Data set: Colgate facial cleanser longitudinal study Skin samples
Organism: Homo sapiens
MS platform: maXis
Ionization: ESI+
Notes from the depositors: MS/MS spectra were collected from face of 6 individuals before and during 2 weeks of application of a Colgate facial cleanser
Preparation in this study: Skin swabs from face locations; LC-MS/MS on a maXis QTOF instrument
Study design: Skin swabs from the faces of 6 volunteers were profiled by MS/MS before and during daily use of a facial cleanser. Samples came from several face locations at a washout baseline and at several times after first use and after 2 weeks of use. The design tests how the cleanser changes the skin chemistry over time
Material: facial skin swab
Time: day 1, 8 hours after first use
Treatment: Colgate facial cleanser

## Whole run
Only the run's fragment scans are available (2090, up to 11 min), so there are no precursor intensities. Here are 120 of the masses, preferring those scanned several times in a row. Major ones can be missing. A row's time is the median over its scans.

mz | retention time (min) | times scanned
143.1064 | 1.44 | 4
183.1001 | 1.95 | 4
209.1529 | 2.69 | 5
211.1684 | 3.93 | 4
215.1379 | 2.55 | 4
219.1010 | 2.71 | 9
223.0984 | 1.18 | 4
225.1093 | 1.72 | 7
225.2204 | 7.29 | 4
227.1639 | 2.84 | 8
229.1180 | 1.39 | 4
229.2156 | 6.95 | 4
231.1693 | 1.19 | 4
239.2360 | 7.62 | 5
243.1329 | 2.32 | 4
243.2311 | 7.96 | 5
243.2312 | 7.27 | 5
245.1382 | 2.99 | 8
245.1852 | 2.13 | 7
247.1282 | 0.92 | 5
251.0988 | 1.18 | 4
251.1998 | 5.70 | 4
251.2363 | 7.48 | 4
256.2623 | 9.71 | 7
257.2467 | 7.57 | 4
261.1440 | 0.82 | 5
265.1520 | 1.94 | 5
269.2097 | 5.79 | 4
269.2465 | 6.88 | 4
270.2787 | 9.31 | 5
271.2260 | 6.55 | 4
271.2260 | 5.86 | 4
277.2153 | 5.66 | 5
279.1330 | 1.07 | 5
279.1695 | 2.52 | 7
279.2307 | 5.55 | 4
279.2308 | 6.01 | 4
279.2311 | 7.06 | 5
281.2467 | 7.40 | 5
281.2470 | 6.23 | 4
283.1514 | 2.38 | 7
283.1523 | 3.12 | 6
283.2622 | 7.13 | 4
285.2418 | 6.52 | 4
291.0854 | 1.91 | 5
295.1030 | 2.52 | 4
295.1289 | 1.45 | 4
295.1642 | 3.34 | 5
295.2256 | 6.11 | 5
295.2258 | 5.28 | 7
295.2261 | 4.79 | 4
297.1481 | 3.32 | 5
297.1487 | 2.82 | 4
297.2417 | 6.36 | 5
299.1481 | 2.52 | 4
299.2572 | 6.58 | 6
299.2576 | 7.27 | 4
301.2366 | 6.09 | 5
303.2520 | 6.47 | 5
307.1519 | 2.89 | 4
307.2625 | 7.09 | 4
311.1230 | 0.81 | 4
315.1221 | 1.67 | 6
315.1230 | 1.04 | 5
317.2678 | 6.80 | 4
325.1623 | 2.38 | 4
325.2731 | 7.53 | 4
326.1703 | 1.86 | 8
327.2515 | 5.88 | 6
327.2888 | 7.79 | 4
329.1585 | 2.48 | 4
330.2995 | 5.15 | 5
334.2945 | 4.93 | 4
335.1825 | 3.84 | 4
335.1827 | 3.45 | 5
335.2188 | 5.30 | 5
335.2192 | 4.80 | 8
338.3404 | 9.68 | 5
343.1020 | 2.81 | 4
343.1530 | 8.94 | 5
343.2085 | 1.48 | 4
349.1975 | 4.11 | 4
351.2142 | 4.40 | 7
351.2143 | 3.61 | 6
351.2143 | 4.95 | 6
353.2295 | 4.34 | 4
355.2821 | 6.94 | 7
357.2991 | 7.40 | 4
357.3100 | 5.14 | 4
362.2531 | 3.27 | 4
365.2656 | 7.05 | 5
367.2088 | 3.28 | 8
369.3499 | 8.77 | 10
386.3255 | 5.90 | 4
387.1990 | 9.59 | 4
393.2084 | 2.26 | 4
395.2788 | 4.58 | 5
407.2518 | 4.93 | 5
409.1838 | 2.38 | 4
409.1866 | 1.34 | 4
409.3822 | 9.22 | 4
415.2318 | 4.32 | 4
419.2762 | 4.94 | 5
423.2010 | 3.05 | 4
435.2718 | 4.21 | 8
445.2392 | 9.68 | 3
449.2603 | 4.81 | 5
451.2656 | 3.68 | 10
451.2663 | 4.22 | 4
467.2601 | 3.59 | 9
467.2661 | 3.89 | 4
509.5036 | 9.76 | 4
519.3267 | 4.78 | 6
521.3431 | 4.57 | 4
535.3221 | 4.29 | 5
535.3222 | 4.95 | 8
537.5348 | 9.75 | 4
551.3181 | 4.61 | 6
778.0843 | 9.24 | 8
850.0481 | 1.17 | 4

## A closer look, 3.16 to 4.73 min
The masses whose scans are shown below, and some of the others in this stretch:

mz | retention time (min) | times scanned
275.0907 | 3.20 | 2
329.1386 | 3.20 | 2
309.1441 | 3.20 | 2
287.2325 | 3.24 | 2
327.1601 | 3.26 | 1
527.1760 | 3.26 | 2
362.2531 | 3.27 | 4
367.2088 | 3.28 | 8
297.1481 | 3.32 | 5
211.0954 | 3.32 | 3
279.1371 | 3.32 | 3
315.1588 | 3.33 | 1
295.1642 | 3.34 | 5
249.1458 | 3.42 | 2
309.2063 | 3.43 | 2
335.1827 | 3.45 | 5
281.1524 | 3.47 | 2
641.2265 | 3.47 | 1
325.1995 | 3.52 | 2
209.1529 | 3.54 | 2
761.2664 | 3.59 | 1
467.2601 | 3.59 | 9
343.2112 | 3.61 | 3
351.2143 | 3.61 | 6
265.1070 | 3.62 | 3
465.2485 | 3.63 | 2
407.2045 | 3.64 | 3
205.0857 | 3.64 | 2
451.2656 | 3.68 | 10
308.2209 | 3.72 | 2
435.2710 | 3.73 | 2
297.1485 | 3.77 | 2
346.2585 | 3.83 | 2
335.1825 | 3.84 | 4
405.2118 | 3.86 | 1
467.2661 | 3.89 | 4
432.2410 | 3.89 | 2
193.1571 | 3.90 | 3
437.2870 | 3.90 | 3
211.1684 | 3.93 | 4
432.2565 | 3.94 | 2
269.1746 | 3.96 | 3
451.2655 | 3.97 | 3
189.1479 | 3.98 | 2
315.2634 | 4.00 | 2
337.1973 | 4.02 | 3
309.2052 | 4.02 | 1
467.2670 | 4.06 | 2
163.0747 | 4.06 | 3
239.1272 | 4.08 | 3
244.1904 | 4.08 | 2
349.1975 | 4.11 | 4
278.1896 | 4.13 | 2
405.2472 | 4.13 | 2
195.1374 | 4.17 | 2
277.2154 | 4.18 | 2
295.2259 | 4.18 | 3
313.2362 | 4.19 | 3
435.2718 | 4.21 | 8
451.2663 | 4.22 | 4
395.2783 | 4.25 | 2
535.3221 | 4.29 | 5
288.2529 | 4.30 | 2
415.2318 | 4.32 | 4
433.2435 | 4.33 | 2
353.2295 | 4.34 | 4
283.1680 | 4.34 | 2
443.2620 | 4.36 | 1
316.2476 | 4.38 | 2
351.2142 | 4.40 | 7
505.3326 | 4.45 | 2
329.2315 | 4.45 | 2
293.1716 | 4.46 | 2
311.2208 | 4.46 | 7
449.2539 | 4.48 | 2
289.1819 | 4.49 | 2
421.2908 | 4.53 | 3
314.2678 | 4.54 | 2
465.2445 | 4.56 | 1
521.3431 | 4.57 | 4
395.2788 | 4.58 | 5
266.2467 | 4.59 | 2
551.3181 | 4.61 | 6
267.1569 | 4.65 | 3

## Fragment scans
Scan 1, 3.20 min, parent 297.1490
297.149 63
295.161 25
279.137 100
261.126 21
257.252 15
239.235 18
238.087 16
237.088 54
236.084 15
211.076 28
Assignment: Ion formula C19H21O3+; adduct and structure open. This scan alone may not settle the call.

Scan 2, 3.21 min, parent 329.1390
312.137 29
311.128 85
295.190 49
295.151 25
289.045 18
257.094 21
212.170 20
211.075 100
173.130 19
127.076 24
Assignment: Ion formula C19H21O5+; adduct and structure open. This scan alone may not settle the call. Some main peaks are unassigned, so the spectrum may be mixed.

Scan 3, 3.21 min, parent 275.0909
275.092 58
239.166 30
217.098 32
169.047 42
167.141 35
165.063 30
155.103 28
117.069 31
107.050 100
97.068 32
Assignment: [M+H]+ of C15H14O5; a weak lead is phloretin, O=C(CCc1ccc(O)cc1)c1c(O)cc(O)cc1O or something close to it. Some main peaks are unassigned, so the spectrum may be mixed.

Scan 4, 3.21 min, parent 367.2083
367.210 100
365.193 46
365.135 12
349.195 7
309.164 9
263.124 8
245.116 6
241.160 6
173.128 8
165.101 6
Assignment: Ion formula probably C18H32NaO6+. This scan alone may not settle the call.

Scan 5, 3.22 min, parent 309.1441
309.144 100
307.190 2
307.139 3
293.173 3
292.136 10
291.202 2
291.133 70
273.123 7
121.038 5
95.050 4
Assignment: Ion formula probably C15H21N2O5+. This spectrum alone may not be enough to confirm it.
Peak assignments: 121.038: C6H5N2O+ (C9H16O4 lost); 273.123: C15H17N2O3+ (2 H2O lost); 291.133: C15H19N2O4+ (H2O lost); 309.144: C15H21N2O5+ precursor

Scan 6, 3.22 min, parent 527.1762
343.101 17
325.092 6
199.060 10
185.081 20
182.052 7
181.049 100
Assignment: [M+H]+ of C24H30O13; a weak lead is COc1cc(C(=O)OCC2OC(Oc3cc(OC)c(OC)c(OC)c3)C(O)C(O)C2O)cc(OC)c1O or something close to it. Likely class: Tannins.
Possible structures for C24H30O13 [M+H]+ (probability): 12% COc1cc(C(=O)OCC2OC(Oc3cc(OC)c(OC)c(OC)c3)C(O)C(O)C2O)cc(OC)c1O; 4% COc1cc(OC)c(OC2OC(COC(=O)c3cc(OC)c(O)c(OC)c3)C(O)C(O)C2O)c(OC)c1 (in silico); 84% something else
Peak assignments: 181.049: C9H9O4+; 185.081: C9H13O4+; 199.060: C9H11O5+; 325.092: C15H17O8+; 343.101: C15H19O9+ (C9H12O4 lost)

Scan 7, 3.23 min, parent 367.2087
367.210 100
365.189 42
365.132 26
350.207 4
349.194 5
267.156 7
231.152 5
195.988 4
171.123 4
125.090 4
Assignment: Ion formula probably C18H32NaO6+. This scan alone may not settle the call.

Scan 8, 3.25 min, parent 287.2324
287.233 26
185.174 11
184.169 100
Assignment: Likely formula C15H30N2O3 ([M+H]+, ion C15H31N2O3+). This scan alone may not settle the call.
Possible structures for C15H30N2O3 [M+H]+ (probability): 42% carboxymethyl-dimethyl-[3-(octanoylamino)propyl]azanium, CCCCCCCC(=O)NCCC[N+](C)(C)CC(=O)[O-]; 58% something else
Peak assignments: 184.169: C11H22NO+ (C4H9NO2 lost); 287.233: C15H31N2O3+ precursor

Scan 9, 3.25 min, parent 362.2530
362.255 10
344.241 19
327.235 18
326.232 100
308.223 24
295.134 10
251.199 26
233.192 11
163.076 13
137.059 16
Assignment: Likely formula C18H35NO6 ([M+H]+, ion C18H36NO6+). Likely class: Carboxylic acids and derivatives. This scan alone may not settle the call.
Possible structures for C18H35NO6 [M+H]+ (probability): 17% O=C(O)CNC(=O)CCCCCCCC(O)C(O)CCCCCCO (in silico); 83% something else
Peak assignments: 137.059: C8H9O2+; 251.199: C16H27O2+; 326.232: C18H32NO4+ (2 H2O lost); 344.241: C18H34NO5+ (H2O lost); 362.255: C18H36NO6+ precursor

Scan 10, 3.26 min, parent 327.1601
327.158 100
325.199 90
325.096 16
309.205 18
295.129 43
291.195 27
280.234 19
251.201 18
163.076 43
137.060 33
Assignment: Ion formula probably C20H23O4+. This scan alone may not settle the call. Some main peaks are unassigned, so the spectrum may be mixed.

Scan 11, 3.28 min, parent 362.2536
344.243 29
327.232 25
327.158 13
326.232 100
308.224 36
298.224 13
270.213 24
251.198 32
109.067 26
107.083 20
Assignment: Ion formula probably C18H36NO6+. This scan alone may not settle the call.

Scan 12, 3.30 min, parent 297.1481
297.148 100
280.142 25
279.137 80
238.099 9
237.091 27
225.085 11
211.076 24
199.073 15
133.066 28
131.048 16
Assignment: Ion formula C19H21O3+; adduct and structure open. This scan alone may not settle the call.
Possible structures for C19H20O3 [M+H]+ (probability): 20% Cryptotanshinone, CC1COC2=C1C(=O)C(=O)c1c2ccc2c1CCCC2(C)C; 80% something else
Peak assignments: 131.048: C9H7O+ (C10H14O2 lost); 237.091: C16H13O2+ (C3H8O lost); 279.137: C19H19O2+ (H2O lost); 297.148: C19H21O3+ precursor

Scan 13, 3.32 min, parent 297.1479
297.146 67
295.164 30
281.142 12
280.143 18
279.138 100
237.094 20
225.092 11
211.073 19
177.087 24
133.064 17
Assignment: Ion formula probably C19H21O3+.

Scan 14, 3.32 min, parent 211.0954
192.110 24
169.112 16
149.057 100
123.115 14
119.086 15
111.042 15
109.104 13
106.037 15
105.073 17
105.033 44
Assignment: Ion formula probably C11H15O4+. This scan alone may not settle the call. Some main peaks are unassigned, so the spectrum may be mixed.

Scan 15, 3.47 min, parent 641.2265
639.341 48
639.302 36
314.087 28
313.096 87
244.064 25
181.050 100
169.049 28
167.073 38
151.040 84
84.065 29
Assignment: Level 4: C34H35F3N2O5S | [M+H]+.
Peak assignments: 151.040: C5H8FO4+; 167.073: C6H15O3S+; 314.087: C11H18F2NO5S+

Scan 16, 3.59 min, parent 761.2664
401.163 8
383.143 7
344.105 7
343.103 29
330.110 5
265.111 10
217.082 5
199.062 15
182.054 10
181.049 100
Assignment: Likely formula C37H44O17 ([M+H]+, ion C37H45O17+). Likely class: Lignan glycosides.
Possible structures for C37H44O17 [M+H]+ (probability): 21% COc1cc(C(=O)OCC2OC(Oc3c(OC)cc(C4OCC5C(c6cc(OC)c(O)c(OC)c6)OCC45)cc3OC)C(O)C(O)C2O)cc(OC)c1O (in silico); 79% something else
Peak assignments: 181.049: C9H9O4+; 343.103: C15H19O9+; 383.143: C29H19O+; 401.163: C15H29O12+

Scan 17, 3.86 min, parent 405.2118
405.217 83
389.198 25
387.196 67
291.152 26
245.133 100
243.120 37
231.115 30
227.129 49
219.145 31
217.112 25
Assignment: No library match. No formula scored well.

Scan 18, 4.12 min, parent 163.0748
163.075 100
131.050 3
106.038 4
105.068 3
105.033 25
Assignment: Ion formula C10H11O2+; adduct and structure open. May be an in-source fragment.
Peak assignments: 105.033: C7H5O+ (C3H6O lost); 163.075: C10H11O2+ precursor

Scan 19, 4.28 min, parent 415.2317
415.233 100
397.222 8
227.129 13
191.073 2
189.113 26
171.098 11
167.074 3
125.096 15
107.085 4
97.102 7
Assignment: Ion formula C21H35O8+; adduct and structure open. May be an in-source fragment.
Peak assignments: 107.085: C8H11+; 125.096: C8H13O+; 189.113: C9H17O4+; 397.222: C21H33O7+ (H2O lost); 415.233: C21H35O8+ precursor

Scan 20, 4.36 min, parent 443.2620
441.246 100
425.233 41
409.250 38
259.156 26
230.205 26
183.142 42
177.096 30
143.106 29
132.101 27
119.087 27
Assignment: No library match. No formula scored well.

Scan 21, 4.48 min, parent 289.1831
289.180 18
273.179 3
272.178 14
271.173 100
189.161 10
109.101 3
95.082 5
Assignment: Likely formula C15H28O3S ([M+H]+, ion C15H29O3S+). This scan alone may not settle the call.
Peak assignments: 271.173: C15H27O2S+ (H2O lost); 289.180: C15H29O3S+ precursor

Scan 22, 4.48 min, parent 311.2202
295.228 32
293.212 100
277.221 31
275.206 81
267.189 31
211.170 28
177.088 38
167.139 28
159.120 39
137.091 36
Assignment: Ion formula probably C18H31O4+. This scan alone may not settle the call.

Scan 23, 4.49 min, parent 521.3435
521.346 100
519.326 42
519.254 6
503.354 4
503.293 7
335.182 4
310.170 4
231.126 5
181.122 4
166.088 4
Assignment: Ion formula probably C28H50NaO7+.

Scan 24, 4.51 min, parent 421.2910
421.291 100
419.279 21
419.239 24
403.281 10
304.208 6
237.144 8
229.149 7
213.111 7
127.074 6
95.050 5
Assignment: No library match. No formula scored well. Losses from the precursor: H2O to 403.281.

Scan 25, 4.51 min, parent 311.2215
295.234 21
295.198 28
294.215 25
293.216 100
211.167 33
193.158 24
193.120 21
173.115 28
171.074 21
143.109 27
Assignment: Ion formula probably C18H31O4+. Some main peaks are unassigned, so the spectrum may be mixed.

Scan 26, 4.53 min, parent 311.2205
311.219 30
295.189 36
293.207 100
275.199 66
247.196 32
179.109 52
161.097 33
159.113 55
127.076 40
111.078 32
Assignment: Likely formula C18H30O4 ([M+H]+, ion C18H31O4+). Some main peaks are unassigned, so the spectrum may be mixed.

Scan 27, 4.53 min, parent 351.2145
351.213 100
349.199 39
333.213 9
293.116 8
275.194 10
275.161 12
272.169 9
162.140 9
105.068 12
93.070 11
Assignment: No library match. No formula scored well. Small ions: 93.070 C7H9+.

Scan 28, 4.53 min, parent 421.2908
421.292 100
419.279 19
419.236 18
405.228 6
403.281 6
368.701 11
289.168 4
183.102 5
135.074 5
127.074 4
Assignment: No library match. No formula scored well. Losses from the precursor: H2O to 403.281.

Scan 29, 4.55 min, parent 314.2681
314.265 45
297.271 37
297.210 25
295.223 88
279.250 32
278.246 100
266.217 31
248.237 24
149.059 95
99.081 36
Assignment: Ion formula C18H36NO3+; adduct and structure open. Some main peaks are unassigned, so the spectrum may be mixed.

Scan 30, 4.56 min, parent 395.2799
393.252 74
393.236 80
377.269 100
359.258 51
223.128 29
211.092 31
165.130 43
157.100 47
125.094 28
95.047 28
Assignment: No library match. No formula scored well. Losses from the precursor: H2O to 377.269, 2 H2O to 359.258.

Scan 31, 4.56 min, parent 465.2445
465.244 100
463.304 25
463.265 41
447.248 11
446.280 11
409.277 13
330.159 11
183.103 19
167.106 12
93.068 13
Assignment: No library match. No formula scored well.

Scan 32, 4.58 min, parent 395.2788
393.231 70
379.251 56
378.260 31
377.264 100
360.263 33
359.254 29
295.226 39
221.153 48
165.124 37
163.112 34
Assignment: Ion formula probably C23H39O5+.

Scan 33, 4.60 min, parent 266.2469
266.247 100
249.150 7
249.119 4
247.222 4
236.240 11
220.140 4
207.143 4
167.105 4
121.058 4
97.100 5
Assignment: Ion formula C17H32NO+; adduct and structure open. This scan alone may not settle the call.

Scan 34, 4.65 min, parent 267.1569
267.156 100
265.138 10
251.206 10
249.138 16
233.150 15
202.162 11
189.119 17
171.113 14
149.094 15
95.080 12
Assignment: Ion formula probably C13H24NaO4+. This scan alone may not settle the call.

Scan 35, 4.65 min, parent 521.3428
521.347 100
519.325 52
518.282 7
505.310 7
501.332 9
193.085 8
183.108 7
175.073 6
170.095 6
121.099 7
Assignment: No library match. No formula scored well. Small ions: 170.095 C12H12N+.

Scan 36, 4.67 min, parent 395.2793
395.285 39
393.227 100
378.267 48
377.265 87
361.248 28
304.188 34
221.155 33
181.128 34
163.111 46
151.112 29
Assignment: Ion formula probably C23H39O5+. This scan alone may not settle the call. Some main peaks are unassigned, so the spectrum may be mixed.

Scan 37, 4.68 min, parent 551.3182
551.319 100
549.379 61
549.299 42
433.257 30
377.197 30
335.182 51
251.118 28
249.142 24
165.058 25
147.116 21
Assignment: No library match. No formula scored well. Small ions: 147.116 C11H15+.

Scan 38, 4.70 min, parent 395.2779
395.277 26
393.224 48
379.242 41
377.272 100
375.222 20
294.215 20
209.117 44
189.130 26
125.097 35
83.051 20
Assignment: Ion formula probably C23H39O5+. Some main peaks are unassigned, so the spectrum may be mixed.

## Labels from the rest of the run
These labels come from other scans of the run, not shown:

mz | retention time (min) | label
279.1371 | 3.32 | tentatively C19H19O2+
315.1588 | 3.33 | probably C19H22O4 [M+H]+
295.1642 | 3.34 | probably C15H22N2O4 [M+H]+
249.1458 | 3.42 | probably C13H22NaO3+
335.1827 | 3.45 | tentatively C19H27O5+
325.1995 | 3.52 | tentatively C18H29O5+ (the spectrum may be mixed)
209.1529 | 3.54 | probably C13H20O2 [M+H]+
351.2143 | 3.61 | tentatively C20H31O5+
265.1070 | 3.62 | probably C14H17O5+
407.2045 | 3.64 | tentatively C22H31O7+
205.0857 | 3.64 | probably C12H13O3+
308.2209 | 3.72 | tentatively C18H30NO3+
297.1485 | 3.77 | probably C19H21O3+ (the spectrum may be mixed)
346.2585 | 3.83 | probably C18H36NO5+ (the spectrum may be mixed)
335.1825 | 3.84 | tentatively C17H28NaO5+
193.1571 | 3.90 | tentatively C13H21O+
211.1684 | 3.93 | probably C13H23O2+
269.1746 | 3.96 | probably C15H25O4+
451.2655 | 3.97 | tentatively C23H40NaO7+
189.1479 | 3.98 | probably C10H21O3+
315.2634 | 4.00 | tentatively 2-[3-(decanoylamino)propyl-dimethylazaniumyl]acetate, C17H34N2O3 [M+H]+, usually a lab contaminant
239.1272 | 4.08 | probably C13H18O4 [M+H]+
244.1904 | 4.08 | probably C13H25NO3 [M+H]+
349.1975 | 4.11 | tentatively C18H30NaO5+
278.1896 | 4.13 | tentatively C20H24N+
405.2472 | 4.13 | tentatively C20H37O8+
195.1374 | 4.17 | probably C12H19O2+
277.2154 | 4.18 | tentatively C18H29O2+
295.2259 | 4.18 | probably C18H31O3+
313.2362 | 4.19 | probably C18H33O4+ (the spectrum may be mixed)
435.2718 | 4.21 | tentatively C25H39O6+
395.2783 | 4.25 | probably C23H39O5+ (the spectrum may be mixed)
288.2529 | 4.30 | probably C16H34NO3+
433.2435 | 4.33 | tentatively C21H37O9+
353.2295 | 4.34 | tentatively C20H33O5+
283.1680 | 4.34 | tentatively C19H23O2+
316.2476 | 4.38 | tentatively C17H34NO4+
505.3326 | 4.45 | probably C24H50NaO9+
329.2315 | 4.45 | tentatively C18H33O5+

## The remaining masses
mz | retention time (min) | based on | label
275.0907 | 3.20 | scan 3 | tentatively phloretin or an isomer, C15H14O5 [M+H]+ (the spectrum may be mixed)
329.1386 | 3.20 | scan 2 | probably C19H21O5+ (the spectrum may be mixed)
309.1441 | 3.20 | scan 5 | tentatively C15H21N2O5+
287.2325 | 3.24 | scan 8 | probably C15H30N2O3 [M+H]+
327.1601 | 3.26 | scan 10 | tentatively C20H23O4+ (the spectrum may be mixed)
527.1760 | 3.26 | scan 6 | tentatively COc1cc(C(=O)OCC2OC(Oc3cc(OC)c(OC)c(OC)c3)C(O)C(O)C2O)cc(OC)c1O or an isomer, C24H30O13 [M+H]+
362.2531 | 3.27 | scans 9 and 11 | probably C18H35NO6 [M+H]+
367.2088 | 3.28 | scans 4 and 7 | tentatively C18H32NaO6+
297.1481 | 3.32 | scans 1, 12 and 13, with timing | probably [M+H-H2O]+ of the molecule that gives 315.1588 (C19H22O4)
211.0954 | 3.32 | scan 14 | tentatively C11H15O4+ (the spectrum may be mixed)
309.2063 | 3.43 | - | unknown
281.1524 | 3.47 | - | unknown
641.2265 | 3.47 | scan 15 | probably C34H35F3N2O5S [M+H]+
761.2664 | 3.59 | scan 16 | probably C37H44O17 [M+H]+
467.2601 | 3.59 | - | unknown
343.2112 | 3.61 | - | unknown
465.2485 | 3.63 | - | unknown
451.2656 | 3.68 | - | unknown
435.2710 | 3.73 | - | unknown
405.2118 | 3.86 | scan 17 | unknown
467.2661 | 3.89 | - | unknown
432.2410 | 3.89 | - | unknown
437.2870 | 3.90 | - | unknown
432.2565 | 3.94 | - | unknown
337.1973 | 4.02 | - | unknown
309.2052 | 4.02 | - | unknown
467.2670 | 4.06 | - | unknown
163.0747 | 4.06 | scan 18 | C10H11O2+
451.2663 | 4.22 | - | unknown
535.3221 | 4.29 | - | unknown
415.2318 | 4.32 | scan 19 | probably C21H35O8+
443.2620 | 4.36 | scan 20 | unknown
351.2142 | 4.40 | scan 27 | unknown
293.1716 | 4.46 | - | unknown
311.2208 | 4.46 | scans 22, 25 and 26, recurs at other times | probably C18H30O4 [M+H]+ (the spectrum may be mixed) (perhaps background, or a peak's tail)
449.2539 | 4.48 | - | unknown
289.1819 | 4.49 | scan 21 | probably C15H28O3S [M+H]+
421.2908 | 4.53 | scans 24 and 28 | unknown
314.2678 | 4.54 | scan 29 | probably C18H36NO3+ (the spectrum may be mixed)
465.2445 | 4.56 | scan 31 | unknown
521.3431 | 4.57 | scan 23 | tentatively C28H50NaO7+
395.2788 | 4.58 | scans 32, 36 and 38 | tentatively C23H39O5+
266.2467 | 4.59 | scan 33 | probably C17H32NO+
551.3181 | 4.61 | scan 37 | unknown
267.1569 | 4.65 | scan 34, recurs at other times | tentatively C13H24NaO4+ (perhaps background, or a peak's tail)

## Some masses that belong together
- At 3.33 min, 2 masses probably come from one molecule, C19H22O4: 315.1588 [M+H]+ and 297.1481 [M+H-H2O]+.